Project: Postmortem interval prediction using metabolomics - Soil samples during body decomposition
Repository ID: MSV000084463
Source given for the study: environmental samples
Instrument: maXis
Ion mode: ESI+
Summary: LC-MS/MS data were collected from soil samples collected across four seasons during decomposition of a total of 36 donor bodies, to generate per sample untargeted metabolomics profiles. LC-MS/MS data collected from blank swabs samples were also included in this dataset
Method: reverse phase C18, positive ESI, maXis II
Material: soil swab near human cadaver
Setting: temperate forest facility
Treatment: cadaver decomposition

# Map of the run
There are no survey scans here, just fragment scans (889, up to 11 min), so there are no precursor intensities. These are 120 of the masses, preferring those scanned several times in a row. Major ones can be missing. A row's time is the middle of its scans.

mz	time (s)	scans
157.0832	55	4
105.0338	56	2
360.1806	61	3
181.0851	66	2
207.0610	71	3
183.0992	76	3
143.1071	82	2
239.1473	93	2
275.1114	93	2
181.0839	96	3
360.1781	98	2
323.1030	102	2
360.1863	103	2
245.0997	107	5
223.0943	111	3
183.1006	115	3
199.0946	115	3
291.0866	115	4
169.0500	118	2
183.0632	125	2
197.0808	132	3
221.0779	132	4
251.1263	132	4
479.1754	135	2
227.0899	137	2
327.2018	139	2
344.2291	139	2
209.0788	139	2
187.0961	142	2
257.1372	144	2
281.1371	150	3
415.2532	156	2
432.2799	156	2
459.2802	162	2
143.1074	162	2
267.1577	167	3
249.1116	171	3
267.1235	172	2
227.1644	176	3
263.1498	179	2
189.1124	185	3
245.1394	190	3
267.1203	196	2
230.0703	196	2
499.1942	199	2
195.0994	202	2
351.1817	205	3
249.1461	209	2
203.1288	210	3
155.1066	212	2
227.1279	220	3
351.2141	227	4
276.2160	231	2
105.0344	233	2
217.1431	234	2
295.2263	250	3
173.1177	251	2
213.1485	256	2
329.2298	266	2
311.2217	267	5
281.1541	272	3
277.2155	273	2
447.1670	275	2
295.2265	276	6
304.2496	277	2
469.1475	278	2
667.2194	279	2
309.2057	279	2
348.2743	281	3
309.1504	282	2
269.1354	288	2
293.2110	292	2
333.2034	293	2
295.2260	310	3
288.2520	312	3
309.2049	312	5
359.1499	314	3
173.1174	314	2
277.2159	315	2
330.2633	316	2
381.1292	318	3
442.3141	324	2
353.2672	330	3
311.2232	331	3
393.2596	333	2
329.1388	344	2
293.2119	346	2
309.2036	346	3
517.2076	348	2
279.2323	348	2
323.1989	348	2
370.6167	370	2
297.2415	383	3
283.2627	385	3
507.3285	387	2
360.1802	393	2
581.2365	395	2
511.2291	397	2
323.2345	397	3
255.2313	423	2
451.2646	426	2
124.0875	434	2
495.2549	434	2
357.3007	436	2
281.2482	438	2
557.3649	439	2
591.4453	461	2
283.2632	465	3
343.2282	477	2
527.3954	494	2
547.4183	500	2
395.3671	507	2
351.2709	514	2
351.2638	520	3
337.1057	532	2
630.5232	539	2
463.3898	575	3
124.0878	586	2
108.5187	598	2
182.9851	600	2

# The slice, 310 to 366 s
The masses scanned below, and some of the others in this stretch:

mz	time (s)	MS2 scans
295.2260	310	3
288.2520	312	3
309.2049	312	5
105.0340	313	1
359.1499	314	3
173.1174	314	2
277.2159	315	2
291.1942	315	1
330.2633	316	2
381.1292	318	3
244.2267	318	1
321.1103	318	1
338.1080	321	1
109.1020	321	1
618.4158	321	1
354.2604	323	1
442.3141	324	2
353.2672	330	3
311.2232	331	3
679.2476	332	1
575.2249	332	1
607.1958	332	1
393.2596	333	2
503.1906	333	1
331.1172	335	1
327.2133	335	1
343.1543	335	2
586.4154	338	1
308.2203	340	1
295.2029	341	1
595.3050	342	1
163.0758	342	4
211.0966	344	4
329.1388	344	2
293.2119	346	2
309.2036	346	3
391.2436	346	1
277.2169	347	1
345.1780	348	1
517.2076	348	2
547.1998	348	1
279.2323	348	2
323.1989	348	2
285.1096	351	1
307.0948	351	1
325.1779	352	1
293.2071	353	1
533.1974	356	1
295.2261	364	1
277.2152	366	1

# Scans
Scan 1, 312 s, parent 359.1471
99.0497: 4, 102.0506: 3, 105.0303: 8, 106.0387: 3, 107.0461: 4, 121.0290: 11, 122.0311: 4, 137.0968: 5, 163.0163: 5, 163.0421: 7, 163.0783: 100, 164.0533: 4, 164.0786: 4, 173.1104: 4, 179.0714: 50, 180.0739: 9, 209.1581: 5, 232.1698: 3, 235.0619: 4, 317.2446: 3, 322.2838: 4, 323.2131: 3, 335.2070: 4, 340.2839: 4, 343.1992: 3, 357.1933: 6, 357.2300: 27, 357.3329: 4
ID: Ion formula C20H23O6+; adduct and structure open. A better scan would help confirm this. Some main peaks are unassigned, so the spectrum may be mixed.

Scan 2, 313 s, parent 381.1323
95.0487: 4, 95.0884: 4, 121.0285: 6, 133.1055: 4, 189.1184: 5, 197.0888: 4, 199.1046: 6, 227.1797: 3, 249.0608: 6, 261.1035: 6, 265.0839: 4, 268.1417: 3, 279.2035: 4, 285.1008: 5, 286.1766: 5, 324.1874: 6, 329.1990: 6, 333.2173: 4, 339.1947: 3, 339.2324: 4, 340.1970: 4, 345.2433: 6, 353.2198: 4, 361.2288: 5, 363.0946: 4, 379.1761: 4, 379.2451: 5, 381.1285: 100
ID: Best ion formula, uncertain: C20H22NaO6+. Another ion of the same compound would help confirm this.

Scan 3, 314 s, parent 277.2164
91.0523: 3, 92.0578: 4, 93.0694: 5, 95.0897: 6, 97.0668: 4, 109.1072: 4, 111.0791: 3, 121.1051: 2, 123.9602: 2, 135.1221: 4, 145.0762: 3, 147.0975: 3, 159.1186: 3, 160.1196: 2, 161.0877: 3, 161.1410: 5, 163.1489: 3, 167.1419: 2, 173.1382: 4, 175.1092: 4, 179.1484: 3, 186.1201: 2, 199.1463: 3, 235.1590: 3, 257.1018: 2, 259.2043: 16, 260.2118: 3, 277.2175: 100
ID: Best ion formula, uncertain: C18H29O2+.

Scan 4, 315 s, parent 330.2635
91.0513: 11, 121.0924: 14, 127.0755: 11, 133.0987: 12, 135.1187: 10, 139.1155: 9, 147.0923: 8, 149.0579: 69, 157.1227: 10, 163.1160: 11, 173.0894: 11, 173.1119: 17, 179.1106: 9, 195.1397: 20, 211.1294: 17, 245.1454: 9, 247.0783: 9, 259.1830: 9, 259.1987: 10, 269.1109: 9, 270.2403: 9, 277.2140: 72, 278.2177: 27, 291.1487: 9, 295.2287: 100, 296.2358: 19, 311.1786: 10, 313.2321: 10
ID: Ion formula C18H36NO4+; adduct and structure open. Confidence 0.91.
Peak assignments:
- 127.0755 C7H11O2+
- 135.1187 C10H15+
- 149.0579 C9H9O2+
- 157.1227 C9H17O2+
- 270.2403 C16H32NO2+ (C2H4O2 lost)
- 277.2140 C18H29O2+ (2 H2O + NH3 lost)
- 295.2287 C18H31O3+ (H2O + NH3 lost)

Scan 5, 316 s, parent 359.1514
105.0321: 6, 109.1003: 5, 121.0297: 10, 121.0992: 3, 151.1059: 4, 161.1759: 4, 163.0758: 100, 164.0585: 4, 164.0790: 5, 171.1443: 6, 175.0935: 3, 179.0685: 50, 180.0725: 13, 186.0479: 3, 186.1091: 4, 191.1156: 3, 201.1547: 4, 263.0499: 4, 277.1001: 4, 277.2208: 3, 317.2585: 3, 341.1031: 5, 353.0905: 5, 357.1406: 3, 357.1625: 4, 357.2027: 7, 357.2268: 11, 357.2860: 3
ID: Ion formula C20H23O6+; adduct and structure open. A better scan would help confirm this. Confidence 0.94.
Peak assignments:
- 105.0321 C7H5O+
- 109.1003 C8H13+
- 121.0297 C7H5O2+
- 163.0758 C10H11O2+
- 179.0685 C10H11O3+

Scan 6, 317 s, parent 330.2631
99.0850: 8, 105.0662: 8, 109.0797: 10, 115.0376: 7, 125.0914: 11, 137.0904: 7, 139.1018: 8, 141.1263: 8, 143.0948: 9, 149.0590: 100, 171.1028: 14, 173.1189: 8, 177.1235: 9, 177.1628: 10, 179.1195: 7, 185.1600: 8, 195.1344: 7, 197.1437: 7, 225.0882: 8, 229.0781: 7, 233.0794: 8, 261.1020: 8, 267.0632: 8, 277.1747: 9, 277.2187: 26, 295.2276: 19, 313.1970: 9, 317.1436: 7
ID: Best ion formula, uncertain: C18H36NO4+. Confidence 0.57.
Peak assignments:
- 115.0376 C5H7O3+
- 141.1263 C9H17O+
- 149.0590 C9H9O2+
- 171.1028 C9H15O3+
- 173.1189 C9H17O3+
- 177.1628 C13H21+
- 277.2187 C18H29O2+ (2 H2O + NH3 lost)
- 295.2276 C18H31O3+ (H2O + NH3 lost)

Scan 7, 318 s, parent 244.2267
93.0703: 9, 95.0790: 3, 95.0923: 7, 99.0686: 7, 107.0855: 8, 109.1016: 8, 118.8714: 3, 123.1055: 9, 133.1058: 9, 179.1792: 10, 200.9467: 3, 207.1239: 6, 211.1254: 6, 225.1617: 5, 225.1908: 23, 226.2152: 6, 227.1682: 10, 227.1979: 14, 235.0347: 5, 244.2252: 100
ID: Best ion formula, uncertain: C14H30NO2+. Another ion of the same compound would help confirm this.

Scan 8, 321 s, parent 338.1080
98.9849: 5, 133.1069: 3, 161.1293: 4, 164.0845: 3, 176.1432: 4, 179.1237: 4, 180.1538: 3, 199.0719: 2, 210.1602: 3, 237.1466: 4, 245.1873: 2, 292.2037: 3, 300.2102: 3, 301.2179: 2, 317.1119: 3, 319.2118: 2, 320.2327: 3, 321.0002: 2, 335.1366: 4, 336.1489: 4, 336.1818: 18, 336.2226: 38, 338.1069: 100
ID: Best ion formula, uncertain: C16H17N3NaO4+. Another ion of the same compound would help confirm this.

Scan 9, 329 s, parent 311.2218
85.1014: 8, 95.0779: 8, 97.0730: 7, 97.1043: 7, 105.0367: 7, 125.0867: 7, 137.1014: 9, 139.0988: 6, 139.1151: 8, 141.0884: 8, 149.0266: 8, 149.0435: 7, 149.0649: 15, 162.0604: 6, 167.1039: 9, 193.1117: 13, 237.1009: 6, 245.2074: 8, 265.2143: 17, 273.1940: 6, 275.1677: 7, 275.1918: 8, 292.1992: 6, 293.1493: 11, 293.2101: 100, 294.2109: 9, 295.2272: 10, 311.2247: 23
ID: Ion C18H31O4+, likely [M+H]+ of C18H30O4; structure open. A better scan would help confirm this. Confidence 0.74.
Peak assignments:
- 85.1014 C6H13+
- 265.2143 C17H29O2+ (CH2O2 lost)
- 293.2101 C18H29O3+ (H2O lost)
- 311.2247 precursor

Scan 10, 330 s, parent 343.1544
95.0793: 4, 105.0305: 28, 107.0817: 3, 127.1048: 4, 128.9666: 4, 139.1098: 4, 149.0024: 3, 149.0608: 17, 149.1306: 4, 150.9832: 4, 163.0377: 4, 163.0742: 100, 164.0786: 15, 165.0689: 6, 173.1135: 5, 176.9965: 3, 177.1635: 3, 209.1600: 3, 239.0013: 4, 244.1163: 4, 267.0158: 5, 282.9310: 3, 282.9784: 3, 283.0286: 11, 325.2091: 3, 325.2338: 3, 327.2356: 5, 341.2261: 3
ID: Tentatively Di(propylene glycol) dibenzoate, CC(COCC(C)OC(=O)c1ccccc1)OC(=O)c1ccccc1 (C20H22O5, [M+H]+). Confidence 0.54.
Candidates for C20H22O5 [M+H]+, with the chance of each:
- Di(propylene glycol) dibenzoate, CC(COCC(C)OC(=O)c1ccccc1)OC(=O)c1ccccc1, p=0.54
- 2-(2-benzoyloxypropoxy)propyl benzoate, CC(COC(=O)c1ccccc1)OCC(C)OC(=O)c1ccccc1, p=0.08
- 3-(3-benzoyloxypropoxy)propyl benzoate, O=C(OCCCOCCCOC(=O)c1ccccc1)c1ccccc1, p=0.06
- other, p=0.32
Peak assignments:
- 139.1098 C9H15O+
- 149.0608 C9H9O2+
- 149.1306 C11H17+
- 163.0742 C10H11O2+
- 165.0689 C13H9+

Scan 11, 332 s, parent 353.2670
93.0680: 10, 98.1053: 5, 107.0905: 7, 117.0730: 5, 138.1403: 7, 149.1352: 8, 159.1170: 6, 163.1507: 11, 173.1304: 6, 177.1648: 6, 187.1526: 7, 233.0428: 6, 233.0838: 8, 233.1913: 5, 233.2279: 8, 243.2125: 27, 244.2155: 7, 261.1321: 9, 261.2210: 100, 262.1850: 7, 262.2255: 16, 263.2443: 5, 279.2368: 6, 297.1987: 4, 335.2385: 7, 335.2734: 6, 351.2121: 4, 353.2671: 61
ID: Tentatively the lipid MG 18:3 (C21H36O4, [M+H]+). Confidence 0.57.
Peak assignments:
- 93.0680 C7H9+
- 159.1170 C12H15+
- 173.1304 C13H17+
- 177.1648 C13H21+
- 233.1913 C16H25O+
- 233.2279 C17H29+
- 243.2125 C18H27+
- 261.2210 C18H29O+ (C3H8O3 lost)
- 353.2671 precursor

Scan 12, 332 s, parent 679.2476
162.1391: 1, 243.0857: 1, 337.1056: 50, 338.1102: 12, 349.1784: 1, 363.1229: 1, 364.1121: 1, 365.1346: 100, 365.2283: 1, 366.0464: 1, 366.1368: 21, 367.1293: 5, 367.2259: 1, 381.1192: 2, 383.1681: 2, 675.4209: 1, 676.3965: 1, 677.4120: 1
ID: Best ion formula, uncertain: C38H40NaO10+. Another ion of the same compound would help confirm this. Confidence 0.59.

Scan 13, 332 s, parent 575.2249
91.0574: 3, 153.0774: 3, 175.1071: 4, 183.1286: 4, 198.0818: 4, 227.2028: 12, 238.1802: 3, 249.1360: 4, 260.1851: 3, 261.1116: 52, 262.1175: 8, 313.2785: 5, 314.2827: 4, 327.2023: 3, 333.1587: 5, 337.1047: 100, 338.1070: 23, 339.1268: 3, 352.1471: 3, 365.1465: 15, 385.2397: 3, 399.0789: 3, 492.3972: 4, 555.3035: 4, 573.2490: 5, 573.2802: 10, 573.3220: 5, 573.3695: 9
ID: Ion C31H36NaO9+, likely [M+Na]+ of C31H36O9; structure open. A better scan would help confirm this. Confidence 0.73.
Peak assignments:
- 227.2028 C14H27O2+

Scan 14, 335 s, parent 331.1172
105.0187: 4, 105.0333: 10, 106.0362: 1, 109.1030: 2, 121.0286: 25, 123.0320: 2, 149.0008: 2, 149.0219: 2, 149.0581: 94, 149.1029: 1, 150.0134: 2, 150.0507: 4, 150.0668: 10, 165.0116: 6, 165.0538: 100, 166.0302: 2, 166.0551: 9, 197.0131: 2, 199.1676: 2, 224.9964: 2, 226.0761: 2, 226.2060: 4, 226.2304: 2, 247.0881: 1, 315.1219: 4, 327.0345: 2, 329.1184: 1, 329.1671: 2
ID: Ion C18H19O6+, likely [M+H]+ of C18H18O6; structure open. A better scan would help confirm this. Confidence 0.92.
Candidates for C18H18O6 [M+H]+, with the chance of each:
- O=C(OCCOCCOC(=O)c1ccc(O)cc1)c1ccccc1 (in silico), p=0.07
- O=C(OCCOCCOC(=O)c1ccccc1O)c1ccccc1 (in silico), p=0.04
- other, p=0.89
Peak assignments:
- 105.0187 C3H5O4+
- 105.0333 C7H5O+
- 121.0286 C7H5O2+
- 149.0581 C9H9O2+
- 165.0538 C9H9O3+

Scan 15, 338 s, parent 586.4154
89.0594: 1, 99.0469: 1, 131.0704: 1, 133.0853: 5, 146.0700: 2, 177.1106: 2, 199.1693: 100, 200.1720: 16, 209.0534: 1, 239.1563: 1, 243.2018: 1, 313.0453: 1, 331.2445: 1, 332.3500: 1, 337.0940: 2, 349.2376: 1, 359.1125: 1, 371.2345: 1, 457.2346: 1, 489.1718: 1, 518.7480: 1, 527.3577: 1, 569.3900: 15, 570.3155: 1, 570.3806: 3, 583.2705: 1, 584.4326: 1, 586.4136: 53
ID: Tentatively CCCCCCCCCC(=O)OCCOCCOCCOCCOCCOCCOCCOCCOCCO (C28H56O11, [M+NH4]+). Confidence 0.69. Likely class: Fatty Acyls.
Candidates for C28H56O11 [M+NH4]+, with the chance of each:
- CCCCCCCCCC(=O)OCCOCCOCCOCCOCCOCCOCCOCCOCCO, p=0.69
- other, p=0.31
Peak assignments:
- 133.0853 C6H13O3+
- 199.1693 C12H23O2+
- 569.3900 C28H57O11+ (NH3 lost)
- 586.4136 precursor

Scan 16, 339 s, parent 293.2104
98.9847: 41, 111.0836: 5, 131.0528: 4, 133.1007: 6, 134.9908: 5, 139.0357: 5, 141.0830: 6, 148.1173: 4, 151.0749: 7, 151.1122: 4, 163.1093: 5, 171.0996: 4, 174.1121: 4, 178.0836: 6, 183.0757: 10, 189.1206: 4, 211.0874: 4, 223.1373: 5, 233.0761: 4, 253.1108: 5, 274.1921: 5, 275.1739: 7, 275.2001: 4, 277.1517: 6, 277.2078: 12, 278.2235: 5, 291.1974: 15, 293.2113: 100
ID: Best ion formula, uncertain: C18H29O3+. A better scan would help confirm this.

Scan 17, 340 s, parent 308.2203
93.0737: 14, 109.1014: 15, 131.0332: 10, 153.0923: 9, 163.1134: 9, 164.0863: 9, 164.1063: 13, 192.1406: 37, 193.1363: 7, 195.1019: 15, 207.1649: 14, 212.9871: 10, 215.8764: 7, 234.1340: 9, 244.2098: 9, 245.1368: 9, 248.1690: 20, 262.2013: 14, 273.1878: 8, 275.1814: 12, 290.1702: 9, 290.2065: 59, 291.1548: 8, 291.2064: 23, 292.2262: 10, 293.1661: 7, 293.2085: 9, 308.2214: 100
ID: Ion formula C18H30NO3+; adduct and structure open. A better scan would help confirm this.

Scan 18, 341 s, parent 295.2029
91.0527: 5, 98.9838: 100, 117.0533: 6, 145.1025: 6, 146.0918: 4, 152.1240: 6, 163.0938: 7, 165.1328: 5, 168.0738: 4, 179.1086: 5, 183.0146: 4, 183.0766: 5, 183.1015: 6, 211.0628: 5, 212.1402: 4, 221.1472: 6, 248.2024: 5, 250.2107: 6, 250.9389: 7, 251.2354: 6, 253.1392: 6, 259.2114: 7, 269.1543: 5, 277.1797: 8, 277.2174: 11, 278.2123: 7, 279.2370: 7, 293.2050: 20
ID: Best ion formula, uncertain: C14H32O4P+. Confidence 0.57.
Peak assignments:
- 91.0527 C7H7+
- 98.9838 H4O4P+
- 145.1025 C11H13+
- 183.0766 C6H16O4P+

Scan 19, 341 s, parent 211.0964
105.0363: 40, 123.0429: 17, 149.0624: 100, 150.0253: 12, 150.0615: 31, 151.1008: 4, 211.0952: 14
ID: Ion formula C11H15O4+; adduct and structure open. A better scan would help confirm this. Some main peaks are unassigned, so the spectrum may be mixed.

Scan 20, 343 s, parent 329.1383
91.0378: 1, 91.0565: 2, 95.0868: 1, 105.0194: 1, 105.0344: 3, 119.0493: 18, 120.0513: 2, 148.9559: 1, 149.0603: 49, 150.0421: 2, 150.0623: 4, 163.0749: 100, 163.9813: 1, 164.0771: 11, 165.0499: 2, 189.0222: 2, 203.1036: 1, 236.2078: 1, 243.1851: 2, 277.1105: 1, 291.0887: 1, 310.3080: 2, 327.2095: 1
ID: Tentatively 2-(2-benzoyloxyethoxy)ethyl 4-methylbenzoate, Cc1ccc(C(=O)OCCOCCOC(=O)c2ccccc2)cc1 (C19H20O5, [M+H]+). Confidence 0.61. Likely class: Benzene and substituted derivatives.
Candidates for C19H20O5 [M+H]+, with the chance of each:
- 2-(2-benzoyloxyethoxy)ethyl 4-methylbenzoate, Cc1ccc(C(=O)OCCOCCOC(=O)c2ccccc2)cc1, p=0.61
- other, p=0.39
Peak assignments:
- 119.0493 C8H7O+
- 149.0603 C9H9O2+
- 163.0749 C10H11O2+

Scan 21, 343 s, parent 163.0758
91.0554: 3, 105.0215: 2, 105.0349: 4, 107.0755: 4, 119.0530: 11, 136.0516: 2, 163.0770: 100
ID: Ion formula C10H11O2+; adduct and structure open. A better scan would help confirm this.

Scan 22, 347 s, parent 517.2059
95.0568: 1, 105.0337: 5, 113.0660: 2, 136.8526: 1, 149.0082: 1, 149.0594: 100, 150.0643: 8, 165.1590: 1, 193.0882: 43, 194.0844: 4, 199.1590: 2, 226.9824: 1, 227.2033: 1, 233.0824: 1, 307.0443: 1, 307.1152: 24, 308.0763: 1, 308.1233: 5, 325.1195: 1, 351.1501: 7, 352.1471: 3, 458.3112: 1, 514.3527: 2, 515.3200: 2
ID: Best ion formula, uncertain: C27H33O10+. Confidence 0.90. Likely class: Benzene and substituted derivatives.
Candidates for C27H32O10 [M+H]+, with the chance of each:
- O=C(CCCC(=O)OCCOCCOC(=O)c1ccccc1)OCCOCCOC(=O)c1ccccc1 (in silico), p=0.15
- CC(C)(C(=O)OCCOCCOC(=O)c1ccccc1)C(=O)OCCOCCOC(=O)c1ccccc1 (in silico), p=0.03
- other, p=0.82
Peak assignments:
- 105.0337 C7H5O+
- 149.0594 C9H9O2+
- 193.0882 C11H13O3+
- 307.1152 C16H19O6+

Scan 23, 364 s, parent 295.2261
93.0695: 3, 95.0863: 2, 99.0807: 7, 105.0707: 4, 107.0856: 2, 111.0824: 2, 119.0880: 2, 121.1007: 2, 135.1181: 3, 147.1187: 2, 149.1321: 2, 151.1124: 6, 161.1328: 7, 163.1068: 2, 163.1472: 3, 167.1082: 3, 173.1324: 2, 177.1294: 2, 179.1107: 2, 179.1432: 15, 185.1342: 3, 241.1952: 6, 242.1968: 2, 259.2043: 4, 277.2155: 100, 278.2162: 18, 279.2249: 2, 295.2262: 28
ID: FA 18:3;O, C18H30O3, [M+H]+ (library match). Only the carbons, unsaturation and extra oxygens of the chain are known. Belongs to fatty acid.
Peak assignments:
- 93.0695 C7H9+
- 95.0863 C7H11+
- 99.0807 C6H11O+
- 105.0707 C8H9+
- 107.0856 C8H11+
- 121.1007 C9H13+
- 135.1181 C10H15+
- 147.1187 C11H15+
- 149.1321 C11H17+
- 151.1124 C10H15O+
- 161.1328 C12H17+
- 163.1472 C12H19+
- 167.1082 C10H15O2+
- 177.1294 C12H17O+
- 179.1432 C12H19O+
- 241.1952 C18H25+ (3 H2O lost)
- 259.2043 C18H27O+ (2 H2O lost)
- 277.2155 C18H29O2+ (H2O lost)
- 295.2262 precursor

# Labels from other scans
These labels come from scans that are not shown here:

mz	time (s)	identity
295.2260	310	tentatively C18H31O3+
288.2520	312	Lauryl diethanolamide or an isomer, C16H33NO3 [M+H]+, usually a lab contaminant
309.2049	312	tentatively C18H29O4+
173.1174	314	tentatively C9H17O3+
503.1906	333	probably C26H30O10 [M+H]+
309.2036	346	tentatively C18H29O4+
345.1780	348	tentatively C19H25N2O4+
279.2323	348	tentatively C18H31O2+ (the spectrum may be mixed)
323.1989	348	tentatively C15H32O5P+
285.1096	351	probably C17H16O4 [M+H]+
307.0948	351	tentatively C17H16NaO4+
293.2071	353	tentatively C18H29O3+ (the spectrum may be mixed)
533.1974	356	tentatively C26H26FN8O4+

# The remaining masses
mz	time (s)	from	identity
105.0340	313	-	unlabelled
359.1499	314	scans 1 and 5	probably C20H23O6+ (the spectrum may be mixed)
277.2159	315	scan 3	tentatively C18H29O2+
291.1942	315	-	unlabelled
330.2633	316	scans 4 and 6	C18H36NO4+
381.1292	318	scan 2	tentatively C20H22NaO6+
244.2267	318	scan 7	tentatively C14H30NO2+
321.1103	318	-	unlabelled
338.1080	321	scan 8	tentatively C16H17N3NaO4+
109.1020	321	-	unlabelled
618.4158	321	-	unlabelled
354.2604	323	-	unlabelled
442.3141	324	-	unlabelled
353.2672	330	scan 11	tentatively MG 18:3, C21H36O4 [M+H]+
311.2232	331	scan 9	probably C18H30O4 [M+H]+
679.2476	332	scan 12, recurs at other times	tentatively C38H40NaO10+ (perhaps background, or a peak's tail)
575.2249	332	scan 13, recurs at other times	probably C31H36O9 [M+Na]+ (perhaps background, or a peak's tail)
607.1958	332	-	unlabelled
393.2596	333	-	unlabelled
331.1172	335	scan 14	probably C18H18O6 [M+H]+
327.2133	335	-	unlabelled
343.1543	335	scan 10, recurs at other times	tentatively Di(propylene glycol) dibenzoate, C20H22O5 [M+H]+, usually a lab contaminant (perhaps background, or a peak's tail)
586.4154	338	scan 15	tentatively CCCCCCCCCC(=O)OCCOCCOCCOCCOCCOCCOCCOCCOCCO, C28H56O11 [M+NH4]+, usually a lab contaminant
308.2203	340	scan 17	probably C18H30NO3+
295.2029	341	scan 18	tentatively C14H32O4P+
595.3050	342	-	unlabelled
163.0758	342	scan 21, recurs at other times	probably C10H11O2+ (perhaps background, or a peak's tail)
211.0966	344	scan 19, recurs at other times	probably C11H15O4+ (the spectrum may be mixed) (perhaps background, or a peak's tail)
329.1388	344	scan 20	tentatively 2-(2-benzoyloxyethoxy)ethyl 4-methylbenzoate, C19H20O5 [M+H]+, usually a lab contaminant
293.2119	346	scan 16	tentatively C18H29O3+
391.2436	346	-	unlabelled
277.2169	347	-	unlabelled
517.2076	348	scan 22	tentatively C27H33O10+
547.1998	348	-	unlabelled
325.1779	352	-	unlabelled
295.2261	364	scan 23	putatively FA 18:3;O, C18H30O3 [M+H]+
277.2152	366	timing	probably [M+H-H2O]+ of the molecule that gives 295.2261 (putatively FA 18:3;O)

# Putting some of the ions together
- At 364 s, 2 masses probably come from one molecule, putatively FA 18:3;O (C18H30O3): 295.2261 [M+H]+ and 277.2152 [M+H-H2O]+.